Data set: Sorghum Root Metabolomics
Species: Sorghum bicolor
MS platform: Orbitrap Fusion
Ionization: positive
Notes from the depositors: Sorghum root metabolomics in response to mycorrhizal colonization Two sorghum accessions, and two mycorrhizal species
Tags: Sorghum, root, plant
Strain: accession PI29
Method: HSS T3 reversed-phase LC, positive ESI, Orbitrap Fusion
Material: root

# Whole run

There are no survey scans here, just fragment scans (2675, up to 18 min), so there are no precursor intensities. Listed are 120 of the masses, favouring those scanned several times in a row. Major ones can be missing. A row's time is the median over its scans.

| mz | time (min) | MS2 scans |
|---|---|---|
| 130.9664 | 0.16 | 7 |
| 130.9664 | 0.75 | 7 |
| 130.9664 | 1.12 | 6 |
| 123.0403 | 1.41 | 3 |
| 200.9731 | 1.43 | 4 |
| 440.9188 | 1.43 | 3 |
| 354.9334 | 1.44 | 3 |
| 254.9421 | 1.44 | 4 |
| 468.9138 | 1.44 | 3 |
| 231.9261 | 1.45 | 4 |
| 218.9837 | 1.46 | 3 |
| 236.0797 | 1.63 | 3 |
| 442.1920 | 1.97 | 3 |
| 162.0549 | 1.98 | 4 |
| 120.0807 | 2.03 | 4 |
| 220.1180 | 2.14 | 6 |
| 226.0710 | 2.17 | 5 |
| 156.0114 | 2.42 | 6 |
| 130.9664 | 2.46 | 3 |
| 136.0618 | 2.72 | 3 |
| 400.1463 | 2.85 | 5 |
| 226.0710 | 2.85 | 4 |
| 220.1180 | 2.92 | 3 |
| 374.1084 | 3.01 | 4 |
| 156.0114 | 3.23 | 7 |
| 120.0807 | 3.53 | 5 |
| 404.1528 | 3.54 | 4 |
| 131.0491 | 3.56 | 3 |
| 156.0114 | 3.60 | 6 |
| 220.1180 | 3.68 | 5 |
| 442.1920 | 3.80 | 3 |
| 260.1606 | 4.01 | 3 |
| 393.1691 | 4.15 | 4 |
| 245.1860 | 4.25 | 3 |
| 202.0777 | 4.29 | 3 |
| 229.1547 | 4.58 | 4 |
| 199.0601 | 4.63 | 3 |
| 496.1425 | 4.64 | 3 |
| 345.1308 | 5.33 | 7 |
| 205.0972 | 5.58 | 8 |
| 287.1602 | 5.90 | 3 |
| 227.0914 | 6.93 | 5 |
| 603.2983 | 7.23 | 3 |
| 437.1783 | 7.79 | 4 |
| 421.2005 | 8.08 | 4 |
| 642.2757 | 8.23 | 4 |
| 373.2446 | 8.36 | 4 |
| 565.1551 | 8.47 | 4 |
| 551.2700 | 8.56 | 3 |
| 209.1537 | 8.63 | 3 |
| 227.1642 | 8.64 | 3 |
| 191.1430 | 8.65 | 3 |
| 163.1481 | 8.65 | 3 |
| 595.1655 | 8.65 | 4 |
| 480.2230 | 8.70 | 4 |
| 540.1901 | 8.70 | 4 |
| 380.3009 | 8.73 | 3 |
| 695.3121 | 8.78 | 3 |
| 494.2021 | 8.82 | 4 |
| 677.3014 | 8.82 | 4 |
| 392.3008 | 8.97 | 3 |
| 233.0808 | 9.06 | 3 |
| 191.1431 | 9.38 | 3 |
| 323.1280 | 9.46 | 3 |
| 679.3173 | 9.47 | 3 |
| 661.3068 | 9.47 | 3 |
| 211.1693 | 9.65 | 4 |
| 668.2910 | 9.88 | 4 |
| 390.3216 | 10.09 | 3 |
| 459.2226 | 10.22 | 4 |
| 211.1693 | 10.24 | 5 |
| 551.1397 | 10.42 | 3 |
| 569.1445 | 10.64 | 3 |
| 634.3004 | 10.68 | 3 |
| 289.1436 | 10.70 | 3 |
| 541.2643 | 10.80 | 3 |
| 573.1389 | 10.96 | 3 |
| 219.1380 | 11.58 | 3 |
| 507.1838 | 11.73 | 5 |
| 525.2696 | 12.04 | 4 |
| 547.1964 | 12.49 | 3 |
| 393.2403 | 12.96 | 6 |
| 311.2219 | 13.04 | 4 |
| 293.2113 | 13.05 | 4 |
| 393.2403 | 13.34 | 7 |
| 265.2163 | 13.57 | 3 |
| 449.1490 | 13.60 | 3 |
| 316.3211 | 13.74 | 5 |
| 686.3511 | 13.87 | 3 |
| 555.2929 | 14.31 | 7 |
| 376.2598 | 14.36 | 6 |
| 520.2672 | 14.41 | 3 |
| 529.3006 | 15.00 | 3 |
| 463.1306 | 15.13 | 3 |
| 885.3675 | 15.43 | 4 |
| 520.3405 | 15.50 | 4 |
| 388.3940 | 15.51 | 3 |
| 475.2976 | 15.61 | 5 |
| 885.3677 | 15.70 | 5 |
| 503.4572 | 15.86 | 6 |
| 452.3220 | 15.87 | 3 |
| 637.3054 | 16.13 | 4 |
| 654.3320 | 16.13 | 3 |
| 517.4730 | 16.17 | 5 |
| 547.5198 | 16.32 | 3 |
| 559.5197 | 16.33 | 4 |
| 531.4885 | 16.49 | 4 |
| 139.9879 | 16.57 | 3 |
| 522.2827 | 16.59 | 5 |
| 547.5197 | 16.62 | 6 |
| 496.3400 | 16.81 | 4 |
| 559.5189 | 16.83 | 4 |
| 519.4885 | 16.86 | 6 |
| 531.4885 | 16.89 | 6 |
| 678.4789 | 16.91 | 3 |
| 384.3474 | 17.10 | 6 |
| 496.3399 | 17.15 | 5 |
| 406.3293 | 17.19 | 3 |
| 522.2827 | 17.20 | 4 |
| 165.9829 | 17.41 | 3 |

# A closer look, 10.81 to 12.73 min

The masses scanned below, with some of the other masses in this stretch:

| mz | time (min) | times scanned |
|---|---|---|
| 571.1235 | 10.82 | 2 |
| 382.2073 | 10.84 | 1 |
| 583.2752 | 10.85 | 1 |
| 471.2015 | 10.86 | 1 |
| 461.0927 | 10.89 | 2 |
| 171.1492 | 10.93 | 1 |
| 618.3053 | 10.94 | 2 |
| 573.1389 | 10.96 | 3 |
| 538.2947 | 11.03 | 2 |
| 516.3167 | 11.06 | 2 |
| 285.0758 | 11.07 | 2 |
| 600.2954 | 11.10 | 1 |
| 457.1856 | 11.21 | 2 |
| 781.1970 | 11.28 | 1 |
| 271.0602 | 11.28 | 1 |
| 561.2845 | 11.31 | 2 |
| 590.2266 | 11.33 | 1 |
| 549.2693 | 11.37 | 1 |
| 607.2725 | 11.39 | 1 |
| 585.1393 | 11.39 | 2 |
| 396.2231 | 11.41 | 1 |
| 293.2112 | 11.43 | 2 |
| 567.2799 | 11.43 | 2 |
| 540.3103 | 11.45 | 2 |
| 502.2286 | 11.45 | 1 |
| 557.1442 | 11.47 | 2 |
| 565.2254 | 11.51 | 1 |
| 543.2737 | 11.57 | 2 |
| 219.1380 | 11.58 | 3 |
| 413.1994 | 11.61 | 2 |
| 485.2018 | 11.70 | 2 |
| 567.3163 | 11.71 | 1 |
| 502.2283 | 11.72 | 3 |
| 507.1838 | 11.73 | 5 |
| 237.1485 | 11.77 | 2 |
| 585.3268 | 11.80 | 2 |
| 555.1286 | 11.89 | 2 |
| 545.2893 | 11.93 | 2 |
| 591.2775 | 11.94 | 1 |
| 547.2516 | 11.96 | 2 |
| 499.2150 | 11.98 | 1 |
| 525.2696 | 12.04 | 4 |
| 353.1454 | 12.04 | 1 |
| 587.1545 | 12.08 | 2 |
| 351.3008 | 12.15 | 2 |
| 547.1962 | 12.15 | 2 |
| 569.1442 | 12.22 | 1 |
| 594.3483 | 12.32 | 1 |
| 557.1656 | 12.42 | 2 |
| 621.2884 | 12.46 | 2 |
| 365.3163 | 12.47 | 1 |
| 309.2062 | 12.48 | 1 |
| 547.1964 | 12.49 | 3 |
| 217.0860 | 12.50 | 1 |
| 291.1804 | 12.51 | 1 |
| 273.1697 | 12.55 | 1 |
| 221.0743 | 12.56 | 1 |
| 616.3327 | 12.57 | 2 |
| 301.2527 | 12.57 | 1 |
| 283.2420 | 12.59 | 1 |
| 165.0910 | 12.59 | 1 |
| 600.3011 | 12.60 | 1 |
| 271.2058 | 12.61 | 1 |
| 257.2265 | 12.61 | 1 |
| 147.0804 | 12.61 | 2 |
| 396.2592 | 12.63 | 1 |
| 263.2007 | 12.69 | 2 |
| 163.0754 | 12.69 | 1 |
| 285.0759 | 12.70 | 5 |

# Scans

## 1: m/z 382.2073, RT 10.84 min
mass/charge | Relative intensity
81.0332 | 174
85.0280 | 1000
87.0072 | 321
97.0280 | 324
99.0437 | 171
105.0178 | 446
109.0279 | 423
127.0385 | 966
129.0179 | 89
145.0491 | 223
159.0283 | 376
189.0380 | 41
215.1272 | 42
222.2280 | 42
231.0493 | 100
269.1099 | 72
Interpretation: Likely formula C16H28O9 ([M+NH4]+, ion C16H32NO9+). Estimated probability 1.00. Class: Fatty Acyls.
Peak formulas, by exact mass:
81.0332 = C5H5O+
85.0280 = C4H5O2+
87.0072 = C3H3O3+
97.0280 = C5H5O2+
99.0437 = C5H7O2+
105.0178 = C3H5O4+
109.0279 = C6H5O2+
127.0385 = C6H7O3+
129.0179 = C5H5O4+
145.0491 = C6H9O4+
159.0283 = C6H7O5+
189.0380 = C7H9O6+
215.1272 = C11H19O4+

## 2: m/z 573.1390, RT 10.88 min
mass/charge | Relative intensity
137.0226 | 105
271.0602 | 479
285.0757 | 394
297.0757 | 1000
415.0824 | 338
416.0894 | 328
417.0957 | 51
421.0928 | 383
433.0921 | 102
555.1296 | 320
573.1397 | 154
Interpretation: Tentative composition C31H25O11+. A better scan would help confirm this.

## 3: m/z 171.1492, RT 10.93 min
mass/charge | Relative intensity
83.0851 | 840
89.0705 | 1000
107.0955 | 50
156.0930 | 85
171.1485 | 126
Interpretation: Likely formula C9H18N2O ([M+H]+, ion C9H19N2O+). Estimated probability 0.95.
Peak formulas, by exact mass:
83.0851 = C6H11+
89.0705 = C3H9N2O+
171.1485 = C9H19N2O+ (precursor)
Possible structures for C9H18N2O [M+H]+ (probability):
1-Cyclohexyl-3-ethylurea, CCNC(=O)NC1CCCCC1 (0.40)
3-Cyclohexyl-1,1-dimethylurea, CN(C)C(=O)NC1CCCCC1 (0.03)
none of these (0.57)

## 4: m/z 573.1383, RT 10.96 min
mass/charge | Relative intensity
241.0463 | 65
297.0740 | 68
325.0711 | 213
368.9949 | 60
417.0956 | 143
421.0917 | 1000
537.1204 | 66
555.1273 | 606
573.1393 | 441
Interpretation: Tentative composition C31H25O11+.

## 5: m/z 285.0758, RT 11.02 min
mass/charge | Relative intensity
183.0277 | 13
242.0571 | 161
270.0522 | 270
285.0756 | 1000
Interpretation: [M+H]+ of C16H12O5; a weak lead is Acacetin, COc1ccc(-c2cc(=O)c3c(O)cc(O)cc3o2)cc1 or something close to it. Estimated probability 0.53.
Peak formulas, by exact mass:
183.0277 = C8H7O5+
242.0571 = C14H10O4+•
270.0522 = C15H10O5+•
285.0756 = C16H13O5+ (precursor)
Possible structures for C16H12O5 [M+H]+ (probability):
Acacetin, COc1ccc(-c2cc(=O)c3c(O)cc(O)cc3o2)cc1 (0.10)
Genkwanin, COc1cc(O)c2c(=O)cc(-c3ccc(O)cc3)oc2c1 (0.08)
none of these (0.82)

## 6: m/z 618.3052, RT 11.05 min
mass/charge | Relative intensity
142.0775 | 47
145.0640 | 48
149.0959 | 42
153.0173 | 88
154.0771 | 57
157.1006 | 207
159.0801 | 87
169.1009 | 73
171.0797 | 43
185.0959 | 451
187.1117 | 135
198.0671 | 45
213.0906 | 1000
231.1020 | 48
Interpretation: Tentative composition C28H48N3O10S+. Another ion of the same compound would help confirm this. Estimated probability 0.82.
Peak formulas, by exact mass:
145.0640 = C10H9O+
149.0959 = C10H13O+
153.0173 = C7H5O4+
157.1006 = C12H13+
159.0801 = C11H11O+
169.1009 = C13H13+
171.0797 = C12H11O+
185.0959 = C13H13O+
187.1117 = C13H15O+

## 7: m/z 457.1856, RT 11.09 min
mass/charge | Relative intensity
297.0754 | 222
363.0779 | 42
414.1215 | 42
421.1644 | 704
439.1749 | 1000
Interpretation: Tentative composition C25H29O8+. Estimated probability 0.80.
Peak formulas, by exact mass:
297.0754 = C17H13O5+
439.1749 = C25H27O7+
Possible structures for C25H28O8 [M+H]+ (probability):
Lobaric Acid, CCCCCc1c2c(cc(O)c1C(=O)O)OC(=O)c1c(cc(OC)cc1C(=O)CCCC)O2 (0.24)
Lupinisoflavone M, CC(C)(O)C(O)Cc1c(O)cc2occ(-c3ccc4c(c3)CC(C(C)(C)O)O4)c(=O)c2c1O (0.06)
none of these (0.70)

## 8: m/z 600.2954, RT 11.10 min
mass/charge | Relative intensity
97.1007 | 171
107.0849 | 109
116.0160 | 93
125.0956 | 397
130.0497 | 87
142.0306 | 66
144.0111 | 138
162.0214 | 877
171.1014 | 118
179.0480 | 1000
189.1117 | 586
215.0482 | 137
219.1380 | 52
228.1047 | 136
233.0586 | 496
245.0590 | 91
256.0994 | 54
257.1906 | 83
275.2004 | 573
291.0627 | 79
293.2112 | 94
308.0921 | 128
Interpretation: Tentative composition C28H46N3O9S+. Estimated probability 0.69. Class: Carboxylic acids and derivatives.
Peak formulas, by exact mass:
97.1007 = C7H13+
107.0849 = C8H11+
116.0160 = C4H6NOS+
125.0956 = C8H13O+
130.0497 = C5H8NO3+
144.0111 = C5H6NO2S+
162.0214 = C5H8NO3S+
171.1014 = C9H15O3+
189.1117 = C9H17O4+
219.1380 = C14H19O2+
228.1047 = C11H18NO2S+
256.0994 = C12H18NO3S+
275.2004 = C18H27O2+
Possible structures for C28H45N3O9S [M+H]+ (probability):
CCC=CCC=CC(CC(=O)CCCCCCCC(=O)O)SCC(NC(=O)CCC(N)C(=O)O)C(=O)NCC(=O)O (in silico) (0.13)
none of these (0.87)

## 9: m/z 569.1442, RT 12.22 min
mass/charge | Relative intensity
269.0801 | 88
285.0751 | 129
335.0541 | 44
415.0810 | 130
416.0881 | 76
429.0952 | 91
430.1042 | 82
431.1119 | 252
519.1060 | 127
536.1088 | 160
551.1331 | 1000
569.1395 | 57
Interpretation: Likely formula C32H24O10 ([M+H]+, ion C32H25O10+). Estimated probability 0.83.
Peak formulas, by exact mass:
269.0801 = C16H13O4+
285.0751 = C16H13O5+
335.0541 = C19H11O6+
415.0810 = C24H15O7+
429.0952 = C25H17O7+
431.1119 = C25H19O7+
519.1060 = C31H19O8+
536.1088 = C31H20O9+•
551.1331 = C32H23O9+
569.1395 = C32H25O10+ (precursor)

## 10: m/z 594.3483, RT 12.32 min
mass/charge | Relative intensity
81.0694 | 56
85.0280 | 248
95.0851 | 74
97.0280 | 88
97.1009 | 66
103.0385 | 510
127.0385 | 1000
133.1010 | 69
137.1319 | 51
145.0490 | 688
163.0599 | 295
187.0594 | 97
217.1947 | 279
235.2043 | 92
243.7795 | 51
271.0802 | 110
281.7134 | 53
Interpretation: Likely formula C28H48O12 ([M+NH4]+, ion C28H52NO12+). Estimated probability 0.94.
Peak formulas, by exact mass:
81.0694 = C6H9+
85.0280 = C4H5O2+
95.0851 = C7H11+
97.0280 = C5H5O2+
97.1009 = C7H13+
103.0385 = C4H7O3+
127.0385 = C6H7O3+
133.1010 = C10H13+
137.1319 = C10H17+
145.0490 = C6H9O4+
163.0599 = C6H11O5+
187.0594 = C8H11O5+
217.1947 = C16H25+
235.2043 = C16H27O+
271.0802 = C12H15O7+

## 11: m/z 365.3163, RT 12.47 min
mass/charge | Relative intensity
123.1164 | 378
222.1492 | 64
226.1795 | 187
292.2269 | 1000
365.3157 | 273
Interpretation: Likely formula C22H40N2O2 ([M+H]+, ion C22H41N2O2+). Estimated probability 0.98.
Peak formulas, by exact mass:
123.1164 = C9H15+
226.1795 = C13H24NO2+
292.2269 = C18H30NO2+
365.3157 = C22H41N2O2+ (precursor)
Possible structures for C22H40N2O2 [M+H]+ (probability):
CCC(C)(CC)C1C(=O)N(C2CC(C)(C)NC(C)(C)C2)C(=O)C1C(C)C (0.06)
CCCCCCCCCC1CC(=O)N(C2CC(C)(C)NC(C)(C)C2)C1=O (in silico) (0.04)
none of these (0.90)

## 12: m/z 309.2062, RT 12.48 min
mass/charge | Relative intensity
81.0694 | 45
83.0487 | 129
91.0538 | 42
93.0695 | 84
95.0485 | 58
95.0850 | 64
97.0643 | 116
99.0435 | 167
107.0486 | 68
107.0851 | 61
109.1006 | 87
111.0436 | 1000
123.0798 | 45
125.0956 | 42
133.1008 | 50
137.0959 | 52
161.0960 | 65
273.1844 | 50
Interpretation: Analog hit: FA 18:3;O2 | [M+H-H2O]+ | delta +15.9949 | +O. (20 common, 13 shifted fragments) Ion formula C18H29O4+. The link is tentative.
Peak formulas, by exact mass:
81.0694 = C6H9+
83.0487 = C5H7O+
91.0538 = C7H7+
93.0695 = C7H9+
95.0485 = C6H7O+
95.0850 = C7H11+
97.0643 = C6H9O+
99.0435 = C5H7O2+
107.0486 = C7H7O+
107.0851 = C8H11+
109.1006 = C8H13+
111.0436 = C6H7O2+
123.0798 = C8H11O+
125.0956 = C8H13O+
133.1008 = C10H13+
137.0959 = C9H13O+
161.0960 = C11H13O+

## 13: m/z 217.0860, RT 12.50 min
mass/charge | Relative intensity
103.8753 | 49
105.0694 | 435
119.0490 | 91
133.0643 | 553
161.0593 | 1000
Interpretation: Ion formula C13H13O3+; adduct and structure open. Estimated probability 0.99.
Peak formulas, by exact mass:
105.0694 = C8H9+
119.0490 = C8H7O+
133.0643 = C9H9O+
161.0593 = C10H9O2+

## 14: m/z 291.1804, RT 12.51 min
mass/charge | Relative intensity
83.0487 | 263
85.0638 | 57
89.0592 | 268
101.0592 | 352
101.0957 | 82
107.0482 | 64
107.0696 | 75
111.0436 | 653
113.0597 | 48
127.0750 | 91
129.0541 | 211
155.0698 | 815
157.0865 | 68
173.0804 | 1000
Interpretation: Likely formula C14H26O6 ([M+H]+, ion C14H27O6+). Estimated probability 0.95.
Peak formulas, by exact mass:
83.0487 = C5H7O+
85.0638 = C5H9O+
89.0592 = C4H9O2+
101.0592 = C5H9O2+
101.0957 = C6H13O+
107.0482 = C7H7O+
107.0696 = C4H11O3+
111.0436 = C6H7O2+
113.0597 = C6H9O2+
127.0750 = C7H11O2+
129.0541 = C6H9O3+
155.0698 = C8H11O3+
173.0804 = C8H13O4+
Possible structures for C14H26O6 [M+H]+ (probability):
6-[2-(2-butoxyethoxy)ethoxy]-6-oxohexanoic acid, CCCCOCCOCCOC(=O)CCCCC(=O)O (0.46)
none of these (0.54)

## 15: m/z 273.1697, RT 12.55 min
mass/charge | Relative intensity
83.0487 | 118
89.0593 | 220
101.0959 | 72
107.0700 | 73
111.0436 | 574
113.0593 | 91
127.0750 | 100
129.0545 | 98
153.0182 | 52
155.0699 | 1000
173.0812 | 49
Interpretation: Elutes with scan 14, and the two masses fit one molecule, C14H26O6, as [M+H]+ there and [M+H-H2O]+ here. That would make the ion C14H25O5+.
Peak formulas, by exact mass:
83.0487 = C5H7O+
89.0593 = C4H9O2+
101.0959 = C6H13O+
107.0700 = C4H11O3+
111.0436 = C6H7O2+
113.0593 = C6H9O2+
127.0750 = C7H11O2+
129.0545 = C6H9O3+
155.0699 = C8H11O3+
173.0812 = C8H13O4+
Possible structures for C14H26O6 [M+H-H2O]+ (probability):
6-O-(2-butoxyethyl) 1-O-(2-hydroxyethyl) hexanedioate, CCCCOCCOC(=O)CCCCC(=O)OCCO (0.13)
none of these (0.87)

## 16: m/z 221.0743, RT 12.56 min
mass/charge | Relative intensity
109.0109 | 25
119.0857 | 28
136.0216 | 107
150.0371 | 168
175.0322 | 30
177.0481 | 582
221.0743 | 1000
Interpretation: [M+H]+ of C11H12N2OS: 2-(4-Morpholinyl)benzothiazole, c1ccc2sc(N3CCOCC3)nc2c1. Estimated probability 0.92. Class: Benzothiazoles.
Peak formulas, by exact mass:
109.0109 = C6H5S+
119.0857 = C9H11+
136.0216 = C7H6NS+ (piece *c1nc2ccccc2s1)
150.0371 = C8H8NS+
175.0322 = C9H7N2S+
177.0481 = C9H9N2S+
221.0743 = C11H13N2OS+ (precursor)
Possible structures for C11H12N2OS [M+H]+ (probability):
2-(4-Morpholinyl)benzothiazole, c1ccc2sc(N3CCOCC3)nc2c1 (0.92)
none of these (0.08)

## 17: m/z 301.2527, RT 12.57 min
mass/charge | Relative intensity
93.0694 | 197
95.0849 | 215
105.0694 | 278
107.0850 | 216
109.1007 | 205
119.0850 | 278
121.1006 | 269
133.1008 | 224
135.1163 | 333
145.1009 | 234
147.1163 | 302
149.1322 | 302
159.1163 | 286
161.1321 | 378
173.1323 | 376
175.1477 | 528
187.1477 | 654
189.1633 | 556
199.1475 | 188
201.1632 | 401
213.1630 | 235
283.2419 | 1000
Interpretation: Ion formula C21H33O+; adduct and structure open. Estimated probability 1.00. Class: Steroids and steroid derivatives.
Peak formulas, by exact mass:
93.0694 = C7H9+
95.0849 = C7H11+
105.0694 = C8H9+
107.0850 = C8H11+
109.1007 = C8H13+
119.0850 = C9H11+
121.1006 = C9H13+
133.1008 = C10H13+
135.1163 = C10H15+
145.1009 = C11H13+
147.1163 = C11H15+
149.1322 = C11H17+
159.1163 = C12H15+
161.1321 = C12H17+
173.1323 = C13H17+
175.1477 = C13H19+
187.1477 = C14H19+
189.1633 = C14H21+
199.1475 = C15H19+
201.1632 = C15H21+
213.1630 = C16H21+
283.2419 = C21H31+

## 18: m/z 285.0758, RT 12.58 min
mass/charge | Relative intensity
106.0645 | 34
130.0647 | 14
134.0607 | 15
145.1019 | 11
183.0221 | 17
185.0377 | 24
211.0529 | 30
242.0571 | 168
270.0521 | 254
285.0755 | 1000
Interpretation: Likely formula C16H12O5 ([M+H]+, ion C16H13O5+). Estimated probability 0.71.
Peak formulas, by exact mass:
242.0571 = C14H10O4+•
270.0521 = C15H10O5+•
285.0755 = C16H13O5+ (precursor)
Possible structures (probability):
2-(3-hydroxy-4-methoxyphenyl)chromenylium-5,7-diol, COc1ccc(-c2ccc3c(O)cc(O)cc3[o+]2)cc1O as [M]+ (0.11)
Obtusifolin, COc1c(O)c(C)cc2c1C(=O)c1c(O)cccc1C2=O as [M+H]+ (0.07)
Genkwanin, COc1cc(O)c2c(=O)cc(-c3ccc(O)cc3)oc2c1 as [M+H]+ (0.06)
none of these (0.76)

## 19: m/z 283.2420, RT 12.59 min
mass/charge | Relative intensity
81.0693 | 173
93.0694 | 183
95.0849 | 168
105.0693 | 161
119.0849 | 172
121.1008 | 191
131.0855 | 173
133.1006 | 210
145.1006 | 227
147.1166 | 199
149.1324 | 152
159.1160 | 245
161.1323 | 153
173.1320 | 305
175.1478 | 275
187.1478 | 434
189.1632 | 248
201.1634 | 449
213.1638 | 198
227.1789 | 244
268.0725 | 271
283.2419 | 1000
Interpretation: Ion formula C21H31+; adduct and structure open. Estimated probability 0.99.
Peak formulas, by exact mass:
81.0693 = C6H9+
93.0694 = C7H9+
95.0849 = C7H11+
105.0693 = C8H9+
119.0849 = C9H11+
121.1008 = C9H13+
131.0855 = C10H11+
133.1006 = C10H13+
145.1006 = C11H13+
147.1166 = C11H15+
149.1324 = C11H17+
159.1160 = C12H15+
161.1323 = C12H17+
173.1320 = C13H17+
175.1478 = C13H19+
187.1478 = C14H19+
189.1632 = C14H21+
201.1634 = C15H21+
213.1638 = C16H21+
227.1789 = C17H23+
283.2419 = C21H31+ (precursor)
Possible structures (probability):
C=CC1CCC2C3C(O)CC4CC(O)CCC4(C)C3CCC12C as [M+H-2H2O]+ (0.11)
C=CC1CCC2C3CCC4CC(O)CCC4(C)C3CC(O)C12C as [M+H-2H2O]+ (0.07)
C=CC1CCC2C(=CC=C3CCCCC3=C)CCCC12C as [M+H]+ (0.05)
none of these (0.77)

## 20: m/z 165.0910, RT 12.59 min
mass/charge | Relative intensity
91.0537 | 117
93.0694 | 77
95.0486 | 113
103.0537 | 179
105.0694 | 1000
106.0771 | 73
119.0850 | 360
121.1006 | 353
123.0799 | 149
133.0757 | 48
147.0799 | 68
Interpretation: Level 3: related to the [M+H]+ ion of 6-Methylcoumarin, Cc1ccc2oc(=O)ccc2c1, with +H4 (+4.0313 Da). 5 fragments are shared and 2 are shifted. Ion C10H13O2+, neutral C10H12O2. Most simply four more hydrogens, position undetermined. Treat the relationship as a lead only.
Peak formulas, by exact mass:
91.0537 = C7H7+
95.0486 = C6H7O+
103.0537 = C8H7+
105.0694 = C8H9+
119.0850 = C9H11+
121.1006 = C9H13+

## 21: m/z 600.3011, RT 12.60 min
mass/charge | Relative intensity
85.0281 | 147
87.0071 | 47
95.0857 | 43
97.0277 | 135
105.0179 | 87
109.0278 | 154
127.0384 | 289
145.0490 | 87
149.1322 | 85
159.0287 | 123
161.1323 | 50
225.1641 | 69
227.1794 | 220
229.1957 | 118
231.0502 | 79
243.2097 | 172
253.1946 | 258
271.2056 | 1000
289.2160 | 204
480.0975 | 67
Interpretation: Likely formula C29H42O12 ([M+NH4]+, ion C29H46NO12+). Estimated probability 0.96.
Peak formulas, by exact mass:
85.0281 = C4H5O2+
87.0071 = C3H3O3+
95.0857 = C7H11+
97.0277 = C5H5O2+
105.0179 = C3H5O4+
109.0278 = C6H5O2+
127.0384 = C6H7O3+
145.0490 = C6H9O4+
149.1322 = C11H17+
159.0287 = C6H7O5+
161.1323 = C12H17+
227.1794 = C17H23+
243.2097 = C18H27+
253.1946 = C19H25+
271.2056 = C19H27O+
289.2160 = C19H29O2+

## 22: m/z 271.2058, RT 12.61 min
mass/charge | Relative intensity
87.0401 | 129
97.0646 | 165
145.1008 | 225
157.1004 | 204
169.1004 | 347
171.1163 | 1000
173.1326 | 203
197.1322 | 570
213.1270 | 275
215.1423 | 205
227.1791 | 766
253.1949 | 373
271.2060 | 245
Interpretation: Ion formula C19H27O+; adduct and structure open. May be an in-source fragment. Estimated probability 1.00.
Peak formulas, by exact mass:
97.0646 = C6H9O+
145.1008 = C11H13+
157.1004 = C12H13+
169.1004 = C13H13+
171.1163 = C13H15+
173.1326 = C13H17+
197.1322 = C15H17+
213.1270 = C15H17O+
215.1423 = C15H19O+
227.1791 = C17H23+
253.1949 = C19H25+
271.2060 = C19H27O+ (precursor)

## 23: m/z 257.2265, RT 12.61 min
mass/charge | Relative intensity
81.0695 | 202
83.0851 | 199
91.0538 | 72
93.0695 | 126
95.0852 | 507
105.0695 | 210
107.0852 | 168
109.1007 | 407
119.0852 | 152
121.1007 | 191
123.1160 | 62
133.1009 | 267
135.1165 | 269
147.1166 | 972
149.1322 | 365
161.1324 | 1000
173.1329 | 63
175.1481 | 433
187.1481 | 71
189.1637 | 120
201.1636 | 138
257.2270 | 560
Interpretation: Ion formula C19H29+; adduct and structure open. Estimated probability 1.00. Class: Steroids and steroid derivatives.
Peak formulas, by exact mass:
81.0695 = C6H9+
83.0851 = C6H11+
91.0538 = C7H7+
93.0695 = C7H9+
95.0852 = C7H11+
105.0695 = C8H9+
107.0852 = C8H11+
109.1007 = C8H13+
119.0852 = C9H11+
121.1007 = C9H13+
123.1160 = C9H15+
133.1009 = C10H13+
135.1165 = C10H15+
147.1166 = C11H15+
149.1322 = C11H17+
161.1324 = C12H17+
175.1481 = C13H19+
187.1481 = C14H19+
189.1637 = C14H21+
201.1636 = C15H21+
257.2270 = C19H29+ (precursor)
Possible structures (probability):
Androstane-3,17-diol, CC12CCC3C(CCC4CC(O)CCC43C)C1CCC2O as [M+H-2H2O]+ (0.08)
CC12CCCC1C1CC=C3CC(O)CCC3(C)C1CC2 as [M+H-H2O]+ (0.08)
CC12CCCC=C1CCC1C2CCC2(C)C(O)CCC12 as [M+H-H2O]+ (0.08)
none of these (0.76)

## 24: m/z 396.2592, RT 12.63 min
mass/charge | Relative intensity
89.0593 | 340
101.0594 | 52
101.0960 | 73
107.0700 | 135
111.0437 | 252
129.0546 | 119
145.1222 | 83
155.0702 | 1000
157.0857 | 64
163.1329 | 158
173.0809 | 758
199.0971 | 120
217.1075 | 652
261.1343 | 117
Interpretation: Likely formula C18H34O8 ([M+NH4]+, ion C18H38NO8+). Estimated probability 0.99.
Peak formulas, by exact mass:
89.0593 = C4H9O2+
101.0594 = C5H9O2+
101.0960 = C6H13O+
107.0700 = C4H11O3+
111.0437 = C6H7O2+
129.0546 = C6H9O3+
145.1222 = C8H17O2+
155.0702 = C8H11O3+
157.0857 = C8H13O3+
163.1329 = C8H19O3+
173.0809 = C8H13O4+
Possible structures for C18H34O8 [M+NH4]+ (probability):
CCCCOCCOCCOC(=O)CCCCC(=O)OCCOCCO (in silico) (0.19)
none of these (0.81)

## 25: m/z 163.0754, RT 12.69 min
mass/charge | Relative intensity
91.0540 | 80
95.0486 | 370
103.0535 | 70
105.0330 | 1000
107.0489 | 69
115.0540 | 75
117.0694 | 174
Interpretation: Ion formula C10H11O2+; adduct and structure open. Estimated probability 1.00.
Peak formulas, by exact mass:
91.0540 = C7H7+
95.0486 = C6H7O+
103.0535 = C8H7+
105.0330 = C7H5O+
107.0489 = C7H7O+
115.0540 = C9H7+
117.0694 = C9H9+

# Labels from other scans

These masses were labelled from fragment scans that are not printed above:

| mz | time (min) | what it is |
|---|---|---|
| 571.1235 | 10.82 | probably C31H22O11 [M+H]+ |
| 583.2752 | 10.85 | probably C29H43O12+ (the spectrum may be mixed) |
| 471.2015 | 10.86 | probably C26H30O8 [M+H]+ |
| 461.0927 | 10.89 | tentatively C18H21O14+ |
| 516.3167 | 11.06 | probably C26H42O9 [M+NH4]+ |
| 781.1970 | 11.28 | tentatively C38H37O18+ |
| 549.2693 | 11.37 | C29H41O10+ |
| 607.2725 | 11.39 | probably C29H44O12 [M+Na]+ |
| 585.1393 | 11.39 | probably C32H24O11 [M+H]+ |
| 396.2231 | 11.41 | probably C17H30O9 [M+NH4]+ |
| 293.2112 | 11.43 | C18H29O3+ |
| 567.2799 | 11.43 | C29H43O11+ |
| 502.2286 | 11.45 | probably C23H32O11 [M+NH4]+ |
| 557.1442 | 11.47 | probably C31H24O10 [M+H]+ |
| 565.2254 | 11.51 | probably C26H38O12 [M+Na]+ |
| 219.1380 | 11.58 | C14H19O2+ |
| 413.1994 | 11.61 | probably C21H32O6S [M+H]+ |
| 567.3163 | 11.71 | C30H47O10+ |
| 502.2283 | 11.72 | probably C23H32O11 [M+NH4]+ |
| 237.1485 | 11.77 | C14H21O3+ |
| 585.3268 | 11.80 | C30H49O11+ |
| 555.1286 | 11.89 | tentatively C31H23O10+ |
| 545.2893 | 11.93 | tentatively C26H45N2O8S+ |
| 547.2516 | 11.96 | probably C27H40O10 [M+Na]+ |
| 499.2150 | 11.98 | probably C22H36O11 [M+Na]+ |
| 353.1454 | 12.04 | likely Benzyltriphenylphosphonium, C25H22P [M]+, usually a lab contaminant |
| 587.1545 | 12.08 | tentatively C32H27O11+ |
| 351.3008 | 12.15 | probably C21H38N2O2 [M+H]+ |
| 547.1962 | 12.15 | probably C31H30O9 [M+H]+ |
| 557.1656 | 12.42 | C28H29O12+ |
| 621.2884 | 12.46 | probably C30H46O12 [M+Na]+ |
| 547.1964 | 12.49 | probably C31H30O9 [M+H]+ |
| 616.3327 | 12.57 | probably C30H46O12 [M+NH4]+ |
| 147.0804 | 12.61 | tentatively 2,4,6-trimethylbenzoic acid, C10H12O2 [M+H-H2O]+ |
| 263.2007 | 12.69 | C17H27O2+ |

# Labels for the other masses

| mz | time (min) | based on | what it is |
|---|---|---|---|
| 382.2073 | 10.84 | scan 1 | probably C16H28O9 [M+NH4]+ |
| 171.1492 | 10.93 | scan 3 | probably C9H18N2O [M+H]+ |
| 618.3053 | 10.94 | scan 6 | tentatively C28H48N3O10S+ |
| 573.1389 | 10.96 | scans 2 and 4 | tentatively C31H25O11+ |
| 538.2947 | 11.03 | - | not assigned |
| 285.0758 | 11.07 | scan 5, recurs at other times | tentatively Acacetin or an isomer, C16H12O5 [M+H]+ (perhaps background, or a peak's tail) |
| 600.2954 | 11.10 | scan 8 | tentatively C28H46N3O9S+ |
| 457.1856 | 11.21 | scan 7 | tentatively C25H29O8+ |
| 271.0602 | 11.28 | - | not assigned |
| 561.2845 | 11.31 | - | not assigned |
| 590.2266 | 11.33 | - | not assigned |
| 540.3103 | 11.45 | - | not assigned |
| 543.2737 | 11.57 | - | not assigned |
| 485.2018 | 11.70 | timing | probably [M+H]+ of the molecule that gives 502.2283 (C23H32O11) |
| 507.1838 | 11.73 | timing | probably [M+Na]+ of the molecule that gives 502.2283 (C23H32O11) |
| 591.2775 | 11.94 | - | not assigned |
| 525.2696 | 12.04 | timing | probably [M+H]+ of the molecule that gives 547.2516 (C27H40O10) |
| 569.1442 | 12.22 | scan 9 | probably C32H24O10 [M+H]+ |
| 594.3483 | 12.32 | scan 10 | probably C28H48O12 [M+NH4]+ |
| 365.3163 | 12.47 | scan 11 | probably C22H40N2O2 [M+H]+ |
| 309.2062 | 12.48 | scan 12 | C18H29O4+ |
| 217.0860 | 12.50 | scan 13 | C13H13O3+ |
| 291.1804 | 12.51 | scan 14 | probably C14H26O6 [M+H]+ |
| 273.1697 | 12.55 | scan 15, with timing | probably [M+H-H2O]+ of the molecule that gives 291.1804 (C14H26O6) |
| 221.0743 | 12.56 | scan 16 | 2-(4-Morpholinyl)benzothiazole, C11H12N2OS [M+H]+, usually a lab contaminant |
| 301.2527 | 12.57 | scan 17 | C21H33O+ |
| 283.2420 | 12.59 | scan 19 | C21H31+ |
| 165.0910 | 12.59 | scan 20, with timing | probably [M+H]+ of the molecule that gives 147.0804 (tentatively 2,4,6-trimethylbenzoic acid) |
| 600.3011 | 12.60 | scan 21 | probably C29H42O12 [M+NH4]+ |
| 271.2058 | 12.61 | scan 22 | C19H27O+ |
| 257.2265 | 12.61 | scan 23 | C19H29+ |
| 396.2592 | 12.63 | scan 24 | probably C18H34O8 [M+NH4]+ |
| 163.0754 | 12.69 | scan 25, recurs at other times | C10H11O2+ (perhaps background, or a peak's tail) |
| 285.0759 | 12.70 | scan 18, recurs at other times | probably C16H12O5 [M+H]+ (perhaps background, or a peak's tail) |

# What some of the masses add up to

- At 11.72 min, 3 masses probably come from one molecule, C23H32O11: 502.2283 [M+NH4]+, 485.2018 [M+H]+ and 507.1838 [M+Na]+.
- At 11.96 min, 2 masses probably come from one molecule, C27H40O10: 547.2516 [M+Na]+ and 525.2696 [M+H]+.
- At 12.51 min, 2 masses probably come from one molecule, C14H26O6: 291.1804 [M+H]+ and 273.1697 [M+H-H2O]+.
- At 12.61 min, 2 masses probably come from one molecule, tentatively 2,4,6-trimethylbenzoic acid (C10H12O2): 147.0804 [M+H-H2O]+ and 165.0910 [M+H]+.